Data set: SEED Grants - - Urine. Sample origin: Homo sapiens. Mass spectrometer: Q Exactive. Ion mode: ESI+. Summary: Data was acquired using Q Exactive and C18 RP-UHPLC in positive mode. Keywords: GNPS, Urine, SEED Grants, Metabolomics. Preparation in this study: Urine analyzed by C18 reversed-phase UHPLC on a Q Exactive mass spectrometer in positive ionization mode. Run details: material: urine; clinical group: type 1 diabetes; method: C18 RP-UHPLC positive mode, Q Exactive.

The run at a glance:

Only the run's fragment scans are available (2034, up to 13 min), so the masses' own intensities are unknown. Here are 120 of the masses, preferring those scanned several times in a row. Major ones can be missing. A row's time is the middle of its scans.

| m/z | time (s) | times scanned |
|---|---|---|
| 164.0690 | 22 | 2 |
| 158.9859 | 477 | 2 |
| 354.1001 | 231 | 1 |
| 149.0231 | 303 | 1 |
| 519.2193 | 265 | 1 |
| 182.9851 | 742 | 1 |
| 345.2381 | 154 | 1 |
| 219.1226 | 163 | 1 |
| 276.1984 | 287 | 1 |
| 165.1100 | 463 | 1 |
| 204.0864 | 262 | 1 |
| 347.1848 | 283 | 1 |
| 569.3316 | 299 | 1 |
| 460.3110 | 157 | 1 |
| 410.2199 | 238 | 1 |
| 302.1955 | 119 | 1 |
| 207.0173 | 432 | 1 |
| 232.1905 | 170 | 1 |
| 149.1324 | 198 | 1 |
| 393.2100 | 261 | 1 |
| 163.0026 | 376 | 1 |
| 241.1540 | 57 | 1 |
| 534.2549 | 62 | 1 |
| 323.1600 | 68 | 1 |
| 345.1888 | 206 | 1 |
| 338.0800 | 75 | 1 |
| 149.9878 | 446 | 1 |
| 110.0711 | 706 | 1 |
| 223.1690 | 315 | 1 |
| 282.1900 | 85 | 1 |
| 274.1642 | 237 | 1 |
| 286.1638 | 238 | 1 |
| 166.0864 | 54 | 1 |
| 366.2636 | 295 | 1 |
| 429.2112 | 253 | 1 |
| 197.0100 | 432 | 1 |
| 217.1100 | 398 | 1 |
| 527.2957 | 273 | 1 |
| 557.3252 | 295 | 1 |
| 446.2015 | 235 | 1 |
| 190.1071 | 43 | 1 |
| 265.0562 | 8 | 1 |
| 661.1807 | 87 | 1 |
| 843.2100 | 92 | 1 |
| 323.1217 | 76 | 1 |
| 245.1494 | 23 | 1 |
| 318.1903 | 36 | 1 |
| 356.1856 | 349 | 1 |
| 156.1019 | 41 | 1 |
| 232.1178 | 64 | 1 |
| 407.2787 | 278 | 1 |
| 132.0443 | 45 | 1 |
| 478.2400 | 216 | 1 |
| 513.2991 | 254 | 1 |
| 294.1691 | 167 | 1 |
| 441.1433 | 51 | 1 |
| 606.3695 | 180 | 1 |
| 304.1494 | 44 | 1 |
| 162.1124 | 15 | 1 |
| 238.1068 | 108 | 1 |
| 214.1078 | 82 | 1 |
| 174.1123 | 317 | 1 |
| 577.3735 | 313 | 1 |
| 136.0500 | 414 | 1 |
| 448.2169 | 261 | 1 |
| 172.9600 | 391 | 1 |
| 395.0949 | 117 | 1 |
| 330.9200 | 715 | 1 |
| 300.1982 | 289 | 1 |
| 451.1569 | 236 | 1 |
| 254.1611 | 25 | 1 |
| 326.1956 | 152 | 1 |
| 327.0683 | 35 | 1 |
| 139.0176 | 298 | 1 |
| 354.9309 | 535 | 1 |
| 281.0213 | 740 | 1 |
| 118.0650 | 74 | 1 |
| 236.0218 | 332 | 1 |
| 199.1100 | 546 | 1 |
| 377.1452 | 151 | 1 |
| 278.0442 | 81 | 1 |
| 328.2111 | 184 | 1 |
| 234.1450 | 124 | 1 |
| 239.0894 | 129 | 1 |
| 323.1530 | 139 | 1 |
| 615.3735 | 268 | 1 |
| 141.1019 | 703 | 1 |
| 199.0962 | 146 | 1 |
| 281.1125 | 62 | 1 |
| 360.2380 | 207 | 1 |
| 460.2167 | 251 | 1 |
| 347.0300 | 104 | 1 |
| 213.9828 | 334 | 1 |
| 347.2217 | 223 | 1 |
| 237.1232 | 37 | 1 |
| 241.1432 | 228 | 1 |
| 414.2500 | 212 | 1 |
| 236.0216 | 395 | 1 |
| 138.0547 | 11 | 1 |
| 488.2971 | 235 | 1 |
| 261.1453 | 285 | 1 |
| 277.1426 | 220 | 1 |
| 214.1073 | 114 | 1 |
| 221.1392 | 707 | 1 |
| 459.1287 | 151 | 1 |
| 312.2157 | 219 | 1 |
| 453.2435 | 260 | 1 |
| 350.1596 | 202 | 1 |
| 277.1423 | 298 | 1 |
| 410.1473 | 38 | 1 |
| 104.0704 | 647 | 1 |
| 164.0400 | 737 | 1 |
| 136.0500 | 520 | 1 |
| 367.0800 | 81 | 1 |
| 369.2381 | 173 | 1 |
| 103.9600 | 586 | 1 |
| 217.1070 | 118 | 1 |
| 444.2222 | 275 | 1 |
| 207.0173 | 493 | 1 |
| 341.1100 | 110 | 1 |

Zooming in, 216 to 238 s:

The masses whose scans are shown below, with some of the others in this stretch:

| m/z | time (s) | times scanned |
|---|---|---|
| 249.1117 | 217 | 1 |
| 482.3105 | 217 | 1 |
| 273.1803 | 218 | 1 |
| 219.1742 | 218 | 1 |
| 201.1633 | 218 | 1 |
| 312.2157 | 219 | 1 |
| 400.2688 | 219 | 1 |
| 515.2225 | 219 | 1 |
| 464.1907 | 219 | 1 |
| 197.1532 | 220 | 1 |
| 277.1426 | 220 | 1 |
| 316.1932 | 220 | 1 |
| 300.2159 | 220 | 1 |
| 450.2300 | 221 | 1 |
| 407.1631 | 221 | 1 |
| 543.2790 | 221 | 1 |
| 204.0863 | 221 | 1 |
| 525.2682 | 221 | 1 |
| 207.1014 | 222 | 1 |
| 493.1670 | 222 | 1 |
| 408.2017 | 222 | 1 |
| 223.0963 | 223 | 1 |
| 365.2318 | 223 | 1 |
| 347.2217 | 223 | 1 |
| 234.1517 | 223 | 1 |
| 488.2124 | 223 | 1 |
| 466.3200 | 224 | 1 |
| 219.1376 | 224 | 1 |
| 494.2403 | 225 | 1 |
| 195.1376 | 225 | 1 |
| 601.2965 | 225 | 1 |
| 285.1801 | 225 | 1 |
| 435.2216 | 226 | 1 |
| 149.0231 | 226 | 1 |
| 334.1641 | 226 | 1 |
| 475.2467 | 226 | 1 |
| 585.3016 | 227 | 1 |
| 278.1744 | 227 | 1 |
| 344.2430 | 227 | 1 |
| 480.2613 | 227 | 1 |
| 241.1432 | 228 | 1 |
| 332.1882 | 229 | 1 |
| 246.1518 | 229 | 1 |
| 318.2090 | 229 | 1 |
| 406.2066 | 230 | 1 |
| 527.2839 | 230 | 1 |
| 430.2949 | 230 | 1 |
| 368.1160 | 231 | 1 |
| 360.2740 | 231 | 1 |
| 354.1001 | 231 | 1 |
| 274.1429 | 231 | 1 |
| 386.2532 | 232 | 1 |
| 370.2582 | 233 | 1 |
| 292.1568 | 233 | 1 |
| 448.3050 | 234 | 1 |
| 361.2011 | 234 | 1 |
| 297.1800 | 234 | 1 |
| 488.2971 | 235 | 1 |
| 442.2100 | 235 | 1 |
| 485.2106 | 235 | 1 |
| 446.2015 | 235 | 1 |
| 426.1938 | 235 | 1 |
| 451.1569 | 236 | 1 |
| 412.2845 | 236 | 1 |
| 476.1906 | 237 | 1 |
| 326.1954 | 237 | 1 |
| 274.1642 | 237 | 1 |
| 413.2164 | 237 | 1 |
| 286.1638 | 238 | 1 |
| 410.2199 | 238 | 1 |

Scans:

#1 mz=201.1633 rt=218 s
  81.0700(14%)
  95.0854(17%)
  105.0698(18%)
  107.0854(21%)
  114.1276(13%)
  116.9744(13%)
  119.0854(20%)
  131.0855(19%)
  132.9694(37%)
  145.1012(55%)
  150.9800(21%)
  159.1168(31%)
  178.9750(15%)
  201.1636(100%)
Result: The ion is C15H21+.
Peaks: 81.0700 C6H9+; 95.0854 C7H11+; 105.0698 C8H9+; 107.0854 C8H11+; 119.0854 C9H11+; 131.0855 C10H11+; 145.1012 C11H13+; 159.1168 C12H15+; 201.1636 C15H21+ (precursor)

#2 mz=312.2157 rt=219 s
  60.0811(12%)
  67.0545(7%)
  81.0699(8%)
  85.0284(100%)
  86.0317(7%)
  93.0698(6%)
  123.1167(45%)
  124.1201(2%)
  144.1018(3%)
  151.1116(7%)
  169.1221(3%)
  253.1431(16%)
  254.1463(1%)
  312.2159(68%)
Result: Level 3: CAR 10:2 | C17H29NO4 | [M+H]+. The chain is known only by its carbons and double bonds.
Peaks: 60.0811 C3H10N+; 67.0545 C5H7+; 81.0699 C6H9+; 85.0284 C4H5O2+; 93.0698 C7H9+; 123.1167 C9H15+; 151.1116 C10H15O+; 253.1431 C14H21O4+; 312.2159 C17H30NO4+ (precursor)

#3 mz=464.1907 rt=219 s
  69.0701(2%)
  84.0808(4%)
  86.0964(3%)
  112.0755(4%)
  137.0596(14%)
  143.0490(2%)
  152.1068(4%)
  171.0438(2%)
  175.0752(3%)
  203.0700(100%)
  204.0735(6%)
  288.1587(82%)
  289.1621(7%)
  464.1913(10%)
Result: C23H30NO9+; most likely C23H29NO9 as [M+H]+. No structure assigned.
Ranked candidates for C23H29NO9 [M+H]+: COc1cc(C=CC=CC(=O)N2CCCCC2)ccc1OC1OC(C(=O)O)C(O)C(O)C1O (in silico), p=0.21; COc1ccc(C=CC=CC(=O)N2CCCCC2)cc1OC1OC(C(=O)O)C(O)C(O)C1O (in silico), p=0.03; other, p=0.76
Peaks: 112.0755 C6H10NO+; 137.0596 C8H9O2+; 152.1068 C9H14NO+; 203.0700 C12H11O3+; 288.1587 C17H22NO3+; 464.1913 C23H30NO9+ (precursor)

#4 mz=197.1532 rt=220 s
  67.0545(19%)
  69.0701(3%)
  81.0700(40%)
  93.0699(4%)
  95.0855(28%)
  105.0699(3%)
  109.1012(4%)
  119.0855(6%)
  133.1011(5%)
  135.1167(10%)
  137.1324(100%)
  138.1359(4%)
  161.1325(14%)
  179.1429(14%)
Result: The ion is C12H21O2+.
Peaks: 67.0545 C5H7+; 81.0700 C6H9+; 95.0855 C7H11+; 119.0855 C9H11+; 133.1011 C10H13+; 135.1167 C10H15+; 137.1324 C10H17+; 161.1325 C12H17+; 179.1429 C12H19O+

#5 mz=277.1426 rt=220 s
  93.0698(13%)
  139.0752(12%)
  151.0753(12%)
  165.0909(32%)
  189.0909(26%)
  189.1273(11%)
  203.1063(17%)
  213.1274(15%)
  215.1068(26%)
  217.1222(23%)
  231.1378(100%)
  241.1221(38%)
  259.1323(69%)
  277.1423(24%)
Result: The ion is C16H21O4+.
Peaks: 93.0698 C7H9+; 139.0752 C8H11O2+; 151.0753 C9H11O2+; 165.0909 C10H13O2+; 189.0909 C12H13O2+; 189.1273 C13H17O+; 203.1063 C13H15O2+; 213.1274 C15H17O+; 215.1068 C14H15O2+; 217.1222 C14H17O2+; 231.1378 C15H19O2+; 241.1221 C16H17O2+; 259.1323 C16H19O3+; 277.1423 C16H21O4+ (precursor)

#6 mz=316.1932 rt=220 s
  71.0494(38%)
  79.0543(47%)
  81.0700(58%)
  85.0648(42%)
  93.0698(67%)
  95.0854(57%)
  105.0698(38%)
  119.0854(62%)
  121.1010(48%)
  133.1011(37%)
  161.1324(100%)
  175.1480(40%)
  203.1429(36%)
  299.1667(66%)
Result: Ion formula probably C16H30NO3S+.
Peaks: 71.0494 C4H7O+; 79.0543 C6H7+; 81.0700 C6H9+; 85.0648 C5H9O+; 93.0698 C7H9+; 95.0854 C7H11+; 105.0698 C8H9+; 119.0854 C9H11+; 121.1010 C9H13+; 133.1011 C10H13+; 161.1324 C12H17+; 175.1480 C13H19+; 203.1429 C14H19O+; 299.1667 C16H27O3S+

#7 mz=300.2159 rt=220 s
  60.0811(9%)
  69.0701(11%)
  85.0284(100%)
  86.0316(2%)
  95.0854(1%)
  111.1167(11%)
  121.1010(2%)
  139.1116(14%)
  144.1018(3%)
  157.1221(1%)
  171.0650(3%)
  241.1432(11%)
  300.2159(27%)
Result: CAR 9:1, C16H29NO4, [M+H]+; acylcarnitine by its class-specific fragments. Double-bond position and branching are not determined.
Peaks: 60.0811 C3H10N+; 69.0701 C5H9+; 85.0284 C4H5O2+; 111.1167 C8H15+; 139.1116 C9H15O+; 241.1432 C13H21O4+; 300.2159 C16H30NO4+ (precursor)

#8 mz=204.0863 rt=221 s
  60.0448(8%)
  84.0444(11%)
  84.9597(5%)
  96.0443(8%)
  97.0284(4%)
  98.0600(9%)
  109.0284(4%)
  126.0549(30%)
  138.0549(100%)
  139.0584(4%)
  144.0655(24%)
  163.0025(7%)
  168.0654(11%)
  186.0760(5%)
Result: The ion is C8H14NO5+. Class: Organooxygen compounds.
Peaks: 60.0448 C2H6NO+; 84.0444 C4H6NO+; 96.0443 C5H6NO+; 98.0600 C5H8NO+; 126.0549 C6H8NO2+; 138.0549 C7H8NO2+; 144.0655 C6H10NO3+; 168.0654 C8H10NO3+; 186.0760 C8H12NO4+

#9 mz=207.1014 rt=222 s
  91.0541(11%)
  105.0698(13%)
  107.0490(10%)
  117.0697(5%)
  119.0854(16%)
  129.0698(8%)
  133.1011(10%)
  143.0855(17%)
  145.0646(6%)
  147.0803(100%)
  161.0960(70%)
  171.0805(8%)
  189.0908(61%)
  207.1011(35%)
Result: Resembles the [M+H]+ spectrum of 7,8-dihydroxy-3,5,7-trimethyl-8H-isochromen-6-one (CC1=CC2=C(C)C(=O)C(C)(O)C(O)C2=CO1, m/z 223.0965); the precursor differs by -O. So [M+H]+ of C12H14O3. Probably one oxygen fewer (a deoxy form); the site is not known. The scaffold is a hypothesis.
Peaks: 91.0541 C7H7+; 105.0698 C8H9+; 107.0490 C7H7O+; 117.0697 C9H9+; 119.0854 C9H11+; 129.0698 C10H9+; 133.1011 C10H13+; 143.0855 C11H11+; 145.0646 C10H9O+; 147.0803 C10H11O+; 161.0960 C11H13O+; 189.0908 C12H13O2+; 207.1011 C12H15O3+ (precursor)

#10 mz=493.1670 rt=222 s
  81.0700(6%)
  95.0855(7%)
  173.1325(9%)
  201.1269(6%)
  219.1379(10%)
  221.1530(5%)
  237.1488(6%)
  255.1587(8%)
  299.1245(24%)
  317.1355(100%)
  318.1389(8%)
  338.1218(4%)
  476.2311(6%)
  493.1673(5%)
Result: Ion formula probably C22H30NaO11+.
Peaks: 81.0700 C6H9+; 95.0855 C7H11+; 173.1325 C13H17+; 201.1269 C14H17O+; 219.1379 C14H19O2+; 221.1530 C14H21O2+; 237.1488 C14H21O3+; 255.1587 C14H23O4+; 299.1245 C16H20NaO4+; 317.1355 C16H22NaO5+; 493.1673 C22H30NaO11+ (precursor)

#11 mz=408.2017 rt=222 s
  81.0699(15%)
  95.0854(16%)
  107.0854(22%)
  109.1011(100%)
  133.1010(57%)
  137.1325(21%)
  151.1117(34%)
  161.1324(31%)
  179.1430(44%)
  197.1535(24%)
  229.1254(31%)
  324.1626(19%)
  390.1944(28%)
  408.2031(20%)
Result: Ion formula probably C21H30NO7+.
Peaks: 81.0699 C6H9+; 95.0854 C7H11+; 107.0854 C8H11+; 109.1011 C8H13+; 133.1010 C10H13+; 137.1325 C10H17+; 151.1117 C10H15O+; 161.1324 C12H17+; 179.1430 C12H19O+; 197.1535 C12H21O2+; 408.2031 C21H30NO7+ (precursor)

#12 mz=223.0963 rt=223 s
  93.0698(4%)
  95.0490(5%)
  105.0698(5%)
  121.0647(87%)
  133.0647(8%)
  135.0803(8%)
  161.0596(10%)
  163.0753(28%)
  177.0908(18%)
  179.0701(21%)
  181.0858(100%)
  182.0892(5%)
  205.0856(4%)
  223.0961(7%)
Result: The ion is C12H15O4+.
Peaks: 95.0490 C6H7O+; 105.0698 C8H9+; 121.0647 C8H9O+; 133.0647 C9H9O+; 135.0803 C9H11O+; 161.0596 C10H9O2+; 163.0753 C10H11O2+; 177.0908 C11H13O2+; 179.0701 C10H11O3+; 181.0858 C10H13O3+; 223.0961 C12H15O4+ (precursor)

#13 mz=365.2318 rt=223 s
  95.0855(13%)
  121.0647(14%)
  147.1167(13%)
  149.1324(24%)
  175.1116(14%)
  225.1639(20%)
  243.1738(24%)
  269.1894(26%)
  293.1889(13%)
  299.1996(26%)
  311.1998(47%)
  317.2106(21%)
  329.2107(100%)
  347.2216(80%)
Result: The ion is C21H33O5+.
Peaks: 95.0855 C7H11+; 121.0647 C8H9O+; 147.1167 C11H15+; 149.1324 C11H17+; 175.1116 C12H15O+; 243.1738 C17H23O+; 269.1894 C19H25O+; 293.1889 C21H25O+; 299.1996 C20H27O2+; 311.1998 C21H27O2+; 317.2106 C20H29O3+; 329.2107 C21H29O3+; 347.2216 C21H31O4+

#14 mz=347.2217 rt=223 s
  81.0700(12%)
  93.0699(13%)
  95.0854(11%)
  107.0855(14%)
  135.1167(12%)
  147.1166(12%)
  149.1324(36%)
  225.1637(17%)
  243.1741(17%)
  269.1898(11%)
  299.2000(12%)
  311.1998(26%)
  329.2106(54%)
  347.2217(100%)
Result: The ion is C21H31O4+. Class: Steroids and steroid derivatives.
Peaks: 81.0700 C6H9+; 93.0699 C7H9+; 95.0854 C7H11+; 107.0855 C8H11+; 135.1167 C10H15+; 147.1166 C11H15+; 149.1324 C11H17+; 225.1637 C17H21+; 243.1741 C17H23O+; 269.1898 C19H25O+; 299.2000 C20H27O2+; 311.1998 C21H27O2+; 329.2106 C21H29O3+; 347.2217 C21H31O4+ (precursor)

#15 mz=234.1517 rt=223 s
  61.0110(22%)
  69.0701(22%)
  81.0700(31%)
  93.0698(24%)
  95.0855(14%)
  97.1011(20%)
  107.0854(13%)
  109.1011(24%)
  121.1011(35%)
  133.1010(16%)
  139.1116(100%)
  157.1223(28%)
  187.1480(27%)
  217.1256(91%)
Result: Ion formula probably C11H24NO2S+.
Peaks: 61.0110 C2H5S+; 69.0701 C5H9+; 81.0700 C6H9+; 93.0698 C7H9+; 95.0855 C7H11+; 97.1011 C7H13+; 107.0854 C8H11+; 109.1011 C8H13+; 121.1011 C9H13+; 133.1010 C10H13+; 139.1116 C9H15O+; 157.1223 C9H17O2+; 217.1256 C11H21O2S+

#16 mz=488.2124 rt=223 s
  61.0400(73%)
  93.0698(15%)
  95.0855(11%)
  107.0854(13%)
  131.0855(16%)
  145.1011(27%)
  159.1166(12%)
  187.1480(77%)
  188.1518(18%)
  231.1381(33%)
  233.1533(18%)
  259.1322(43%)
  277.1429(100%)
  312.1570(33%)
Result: C22H34NO11+; most likely C22H30O11 as [M+NH4]+. No structure assigned. This scan alone may not settle the call.
Peaks: 93.0698 C7H9+; 95.0855 C7H11+; 107.0854 C8H11+; 131.0855 C10H11+; 145.1011 C11H13+; 159.1166 C12H15+; 187.1480 C14H19+; 231.1381 C15H19O2+; 233.1533 C15H21O2+; 259.1322 C16H19O3+; 277.1429 C16H21O4+; 312.1570 C16H24O6+•

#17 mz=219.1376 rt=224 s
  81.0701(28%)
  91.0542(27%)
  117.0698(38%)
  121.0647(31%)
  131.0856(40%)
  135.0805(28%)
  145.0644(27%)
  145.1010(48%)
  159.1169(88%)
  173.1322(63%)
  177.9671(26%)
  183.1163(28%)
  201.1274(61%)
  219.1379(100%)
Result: Neutral losses: H2O to 201.1274, 2 H2O to 183.1163, CH2O2 to 173.1322, C2H4O2 to 159.1169. Small ions: 173.1322 C13H17+, 159.1169 C12H15+, 145.1010 C11H13+, 135.0805 C9H11O+, 131.0856 C10H11+, 121.0647 C8H9O+, 117.0698 C9H9+, 91.0542 C7H7+, 81.0701 C6H9+. Often a marker: 91.0542 (benzyl or tropylium); isomers are possible.

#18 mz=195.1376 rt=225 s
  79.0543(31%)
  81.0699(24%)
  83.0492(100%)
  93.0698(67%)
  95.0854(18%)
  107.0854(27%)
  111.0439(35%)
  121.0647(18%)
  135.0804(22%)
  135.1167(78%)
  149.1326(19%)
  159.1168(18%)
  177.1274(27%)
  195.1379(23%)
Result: The ion is C12H19O2+.
Peaks: 79.0543 C6H7+; 81.0699 C6H9+; 83.0492 C5H7O+; 93.0698 C7H9+; 95.0854 C7H11+; 107.0854 C8H11+; 111.0439 C6H7O2+; 121.0647 C8H9O+; 135.0804 C9H11O+; 135.1167 C10H15+; 149.1326 C11H17+; 159.1168 C12H15+; 177.1274 C12H17O+; 195.1379 C12H19O2+ (precursor)

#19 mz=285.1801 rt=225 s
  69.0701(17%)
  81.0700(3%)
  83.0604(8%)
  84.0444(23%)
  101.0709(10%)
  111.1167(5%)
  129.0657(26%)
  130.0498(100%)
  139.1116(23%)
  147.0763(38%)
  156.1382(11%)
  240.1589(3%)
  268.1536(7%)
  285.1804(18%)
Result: The ion is C14H25N2O4+.
Peaks: 69.0701 C5H9+; 83.0604 C4H7N2+; 84.0444 C4H6NO+; 101.0709 C4H9N2O+; 111.1167 C8H15+; 129.0657 C5H9N2O2+; 130.0498 C5H8NO3+; 139.1116 C9H15O+; 147.0763 C5H11N2O3+; 156.1382 C9H18NO+; 268.1536 C14H22NO4+; 285.1804 C14H25N2O4+ (precursor)

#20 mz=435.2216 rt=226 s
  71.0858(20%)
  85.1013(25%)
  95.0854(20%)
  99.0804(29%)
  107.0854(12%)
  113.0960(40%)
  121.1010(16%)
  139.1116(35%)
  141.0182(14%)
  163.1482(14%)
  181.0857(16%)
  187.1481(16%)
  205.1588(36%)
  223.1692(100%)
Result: C20H35O10+; most likely C20H34O10 as [M+H]+. No structure assigned.
Peaks: 71.0858 C5H11+; 85.1013 C6H13+; 95.0854 C7H11+; 99.0804 C6H11O+; 107.0854 C8H11+; 113.0960 C7H13O+; 121.1010 C9H13+; 139.1116 C9H15O+; 141.0182 C6H5O4+; 163.1482 C12H19+; 181.0857 C10H13O3+; 187.1481 C14H19+; 205.1588 C14H21O+; 223.1692 C14H23O2+

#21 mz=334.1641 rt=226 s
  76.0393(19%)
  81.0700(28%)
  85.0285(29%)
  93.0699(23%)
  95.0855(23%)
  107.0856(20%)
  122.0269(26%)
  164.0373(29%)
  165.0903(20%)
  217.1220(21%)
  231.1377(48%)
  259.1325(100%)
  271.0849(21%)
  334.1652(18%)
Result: The ion is C18H24NO5+.
Peaks: 76.0393 C2H6NO2+; 81.0700 C6H9+; 85.0285 C4H5O2+; 93.0699 C7H9+; 95.0855 C7H11+; 107.0856 C8H11+; 165.0903 C10H13O2+; 217.1220 C14H17O2+; 231.1377 C15H19O2+; 259.1325 C16H19O3+; 334.1652 C18H24NO5+ (precursor)

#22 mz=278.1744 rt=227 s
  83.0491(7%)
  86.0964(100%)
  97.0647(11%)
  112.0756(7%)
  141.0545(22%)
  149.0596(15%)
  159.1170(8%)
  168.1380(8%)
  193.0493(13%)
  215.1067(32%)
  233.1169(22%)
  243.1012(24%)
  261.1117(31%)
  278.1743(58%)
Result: [M+H]+ of C16H23NO3; best candidate, uncertain: O=C(CCCCc1ccc(O)c(O)c1)N1CCCCC1.
Ranked candidates for C16H23NO3 [M+H]+: O=C(CCCCc1ccc(O)c(O)c1)N1CCCCC1, p=0.65; other, p=0.35
Peaks: 83.0491 C5H7O+; 86.0964 C5H12N+; 97.0647 C6H9O+; 112.0756 C6H10NO+; 141.0545 C7H9O3+; 149.0596 C9H9O2+; 159.1170 C12H15+; 168.1380 C10H18NO+; 215.1067 C14H15O2+; 233.1169 C14H17O3+; 278.1743 C16H24NO3+ (precursor)

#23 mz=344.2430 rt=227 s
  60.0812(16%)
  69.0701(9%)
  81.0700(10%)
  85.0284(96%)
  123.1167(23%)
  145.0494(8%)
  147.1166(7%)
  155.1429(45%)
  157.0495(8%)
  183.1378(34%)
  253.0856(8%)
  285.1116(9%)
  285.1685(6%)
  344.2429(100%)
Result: acylcarnitine; CAR 11:1;O; C18H33NO5; [M+H]+. Only the carbons, unsaturation and extra oxygens of the chain are known.
Peaks: 60.0812 C3H10N+; 69.0701 C5H9+; 81.0700 C6H9+; 85.0284 C4H5O2+; 123.1167 C9H15+; 145.0494 C6H9O4+; 147.1166 C11H15+; 155.1429 C10H19O+; 157.0495 C7H9O4+; 183.1378 C11H19O2+; 285.1685 C15H25O5+; 344.2429 C18H34NO5+ (precursor)

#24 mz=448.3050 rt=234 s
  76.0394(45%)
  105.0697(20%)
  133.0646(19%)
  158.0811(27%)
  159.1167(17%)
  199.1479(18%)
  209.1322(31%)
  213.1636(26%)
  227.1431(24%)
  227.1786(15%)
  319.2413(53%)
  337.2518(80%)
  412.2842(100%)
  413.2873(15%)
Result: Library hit: glycocholic acid; C26H43NO6; [M+H-H2O]+; CC(CCC(=O)NCC(=O)O)C1CCC2C3C(O)CC4CC(O)CCC4(C)C3CC(O)C12C.
Peaks: 76.0394 C2H6NO2+; 105.0697 C8H9+; 158.0811 C7H12NO3+ (*C(C)CCC(=O)NCC(=O)O); 159.1167 C12H15+; 199.1479 C15H19+; 209.1322 C16H17+; 213.1636 C16H21+; 227.1431 C16H19O+; 227.1786 C17H23+; 319.2413 C24H31+; 337.2518 C24H33O+; 412.2842 C26H38NO3+

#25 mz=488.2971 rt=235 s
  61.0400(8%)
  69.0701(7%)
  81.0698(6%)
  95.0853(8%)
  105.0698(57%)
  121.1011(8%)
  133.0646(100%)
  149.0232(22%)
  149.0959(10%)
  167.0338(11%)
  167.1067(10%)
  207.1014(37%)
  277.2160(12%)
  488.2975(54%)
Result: Likely glycocholic acid, CC(CCC(=O)NCC(=O)O)C1CCC2C3C(O)CC4CC(O)CCC4(C)C3CC(O)C12C or a close isomer (C26H43NO6, [M+Na]+). Another ion of the same compound would help confirm this.
Peaks: 69.0701 C5H9+; 81.0698 C6H9+; 95.0853 C7H11+; 105.0698 C8H9+; 121.1011 C9H13+; 133.0646 C9H9O+; 149.0232 C8H5O3+; 149.0959 C10H13O+; 167.0338 C8H7O4+; 167.1067 C10H15O2+; 207.1014 C12H15O3+; 277.2160 C18H29O2+; 488.2975 C26H43NNaO6+ (precursor)

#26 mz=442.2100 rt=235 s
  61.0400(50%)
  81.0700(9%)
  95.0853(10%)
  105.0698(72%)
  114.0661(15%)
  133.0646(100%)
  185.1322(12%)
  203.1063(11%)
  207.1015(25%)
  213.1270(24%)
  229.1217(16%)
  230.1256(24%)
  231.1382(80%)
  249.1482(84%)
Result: Candidate ion formulas, none certain: C25H29N3NaO3+, score 0.08. Small ions: 114.0661 C4H8N3O+, 105.0698 C8H9+, 95.0853 C7H11+, 81.0700 C6H9+.

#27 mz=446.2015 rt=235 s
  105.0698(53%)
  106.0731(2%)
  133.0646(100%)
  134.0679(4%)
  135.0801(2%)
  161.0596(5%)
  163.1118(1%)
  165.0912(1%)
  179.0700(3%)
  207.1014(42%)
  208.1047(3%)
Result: C20H32NO10+; most likely C20H28O10 as [M+NH4]+. No structure assigned. This scan alone may not settle the call.
Peaks: 105.0698 C8H9+; 133.0646 C9H9O+; 161.0596 C10H9O2+; 207.1014 C12H15O3+

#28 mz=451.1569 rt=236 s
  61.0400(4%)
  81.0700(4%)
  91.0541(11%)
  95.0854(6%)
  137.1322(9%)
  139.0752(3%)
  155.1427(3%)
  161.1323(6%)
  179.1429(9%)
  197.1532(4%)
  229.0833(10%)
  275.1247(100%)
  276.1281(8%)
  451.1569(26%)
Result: Comes out with scan 27, and the two masses fit one molecule, C20H28O10, as [M+NH4]+ there and [M+Na]+ here. That would make the ion C20H28NaO10+.
Peaks: 91.0541 C7H7+; 95.0854 C7H11+; 137.1322 C10H17+; 161.1323 C12H17+; 179.1429 C12H19O+; 197.1532 C12H21O2+; 229.0833 C12H14NaO3+; 275.1247 C14H20NaO4+; 451.1569 C20H28NaO10+ (precursor)

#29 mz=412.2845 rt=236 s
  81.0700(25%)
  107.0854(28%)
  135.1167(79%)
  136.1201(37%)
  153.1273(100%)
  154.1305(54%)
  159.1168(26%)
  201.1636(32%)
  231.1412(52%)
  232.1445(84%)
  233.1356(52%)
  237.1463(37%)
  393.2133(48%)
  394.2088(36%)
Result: Ion formula probably C26H38NO3+.
Peaks: 81.0700 C6H9+; 107.0854 C8H11+; 135.1167 C10H15+; 153.1273 C10H17O+; 159.1168 C12H15+; 201.1636 C15H21+

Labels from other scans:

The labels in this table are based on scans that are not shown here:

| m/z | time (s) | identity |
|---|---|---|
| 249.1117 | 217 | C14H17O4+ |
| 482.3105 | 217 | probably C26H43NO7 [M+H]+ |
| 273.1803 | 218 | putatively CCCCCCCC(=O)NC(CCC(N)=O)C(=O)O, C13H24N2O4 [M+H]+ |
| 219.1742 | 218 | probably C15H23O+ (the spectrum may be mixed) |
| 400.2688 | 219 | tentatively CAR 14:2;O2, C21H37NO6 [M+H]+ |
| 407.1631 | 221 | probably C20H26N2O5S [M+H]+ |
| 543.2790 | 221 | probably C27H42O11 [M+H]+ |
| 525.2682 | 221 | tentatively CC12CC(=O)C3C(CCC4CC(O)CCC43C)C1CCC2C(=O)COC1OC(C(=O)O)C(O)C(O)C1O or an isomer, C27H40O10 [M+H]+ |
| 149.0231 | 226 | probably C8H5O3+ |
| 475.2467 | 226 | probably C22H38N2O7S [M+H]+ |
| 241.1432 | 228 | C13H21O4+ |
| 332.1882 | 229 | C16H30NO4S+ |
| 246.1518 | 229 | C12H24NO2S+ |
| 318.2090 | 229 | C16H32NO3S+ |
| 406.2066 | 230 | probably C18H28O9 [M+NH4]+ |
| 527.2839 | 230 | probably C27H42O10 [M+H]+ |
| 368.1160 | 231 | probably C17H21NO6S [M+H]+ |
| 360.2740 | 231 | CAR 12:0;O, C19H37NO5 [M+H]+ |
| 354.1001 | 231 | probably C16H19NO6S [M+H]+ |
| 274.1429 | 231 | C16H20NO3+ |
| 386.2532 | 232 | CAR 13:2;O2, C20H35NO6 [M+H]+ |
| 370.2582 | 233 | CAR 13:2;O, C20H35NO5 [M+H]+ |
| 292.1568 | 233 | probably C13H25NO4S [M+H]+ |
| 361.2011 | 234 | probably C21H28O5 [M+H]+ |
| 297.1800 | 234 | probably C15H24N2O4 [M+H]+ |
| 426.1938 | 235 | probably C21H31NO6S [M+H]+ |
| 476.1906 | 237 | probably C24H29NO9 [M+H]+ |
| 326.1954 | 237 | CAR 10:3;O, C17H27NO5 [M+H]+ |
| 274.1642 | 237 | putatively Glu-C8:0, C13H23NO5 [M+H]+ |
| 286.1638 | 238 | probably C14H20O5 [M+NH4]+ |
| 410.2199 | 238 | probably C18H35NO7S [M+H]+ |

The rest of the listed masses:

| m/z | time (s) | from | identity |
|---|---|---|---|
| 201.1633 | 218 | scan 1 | C15H21+ |
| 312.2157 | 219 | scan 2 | CAR 10:2, C17H29NO4 [M+H]+ |
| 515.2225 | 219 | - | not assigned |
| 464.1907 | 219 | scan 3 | probably C23H29NO9 [M+H]+ |
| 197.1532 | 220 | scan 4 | C12H21O2+ |
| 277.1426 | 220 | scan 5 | C16H21O4+ |
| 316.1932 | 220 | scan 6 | tentatively C16H30NO3S+ |
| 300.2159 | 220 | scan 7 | CAR 9:1, C16H29NO4 [M+H]+ |
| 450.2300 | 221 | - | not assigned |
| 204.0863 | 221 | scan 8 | C8H14NO5+ |
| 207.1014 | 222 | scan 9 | probably C12H14O3 [M+H]+ |
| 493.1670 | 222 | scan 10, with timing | probably [M+Na]+ of the molecule that gives 488.2124 (C22H30O11) |
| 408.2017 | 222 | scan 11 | tentatively C21H30NO7+ |
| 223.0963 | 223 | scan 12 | C12H15O4+ |
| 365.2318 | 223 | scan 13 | C21H33O5+ |
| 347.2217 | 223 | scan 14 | C21H31O4+ |
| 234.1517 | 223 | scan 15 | tentatively C11H24NO2S+ |
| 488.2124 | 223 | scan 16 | probably C22H30O11 [M+NH4]+ |
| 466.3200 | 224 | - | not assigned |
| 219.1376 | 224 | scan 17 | not assigned |
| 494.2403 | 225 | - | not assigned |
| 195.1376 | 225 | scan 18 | C12H19O2+ |
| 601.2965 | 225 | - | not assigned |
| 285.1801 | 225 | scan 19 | C14H25N2O4+ |
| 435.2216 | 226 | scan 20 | probably C20H34O10 [M+H]+ |
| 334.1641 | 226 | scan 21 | C18H24NO5+ |
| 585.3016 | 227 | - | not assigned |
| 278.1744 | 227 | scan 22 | tentatively O=C(CCCCc1ccc(O)c(O)c1)N1CCCCC1, C16H23NO3 [M+H]+ |
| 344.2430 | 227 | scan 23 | CAR 11:1;O, C18H33NO5 [M+H]+ |
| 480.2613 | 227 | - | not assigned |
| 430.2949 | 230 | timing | probably [M+H-2H2O]+ of the molecule that gives 448.3050 (putatively glycocholic acid) |
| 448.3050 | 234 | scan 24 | putatively glycocholic acid, C26H43NO6 [M+H-H2O]+ |
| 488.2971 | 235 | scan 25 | likely glycocholic acid or an isomer, C26H43NO6 [M+Na]+ |
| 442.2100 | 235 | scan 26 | not assigned |
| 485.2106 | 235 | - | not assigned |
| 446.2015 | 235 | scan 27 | probably C20H28O10 [M+NH4]+ |
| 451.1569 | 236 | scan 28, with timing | probably [M+Na]+ of the molecule that gives 446.2015 (C20H28O10) |
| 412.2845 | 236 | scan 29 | tentatively C26H38NO3+ |
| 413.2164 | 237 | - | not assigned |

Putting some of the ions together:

- At 223 s, 2 masses probably come from one molecule, C22H30O11: 488.2124 [M+NH4]+ and 493.1670 [M+Na]+.
- At 234 s, 2 masses probably come from one molecule, putatively glycocholic acid (C26H43NO6): 448.3050 [M+H-H2O]+ and 430.2949 [M+H-2H2O]+.
- At 235 s, 2 masses probably come from one molecule, C20H28O10: 446.2015 [M+NH4]+ and 451.1569 [M+Na]+.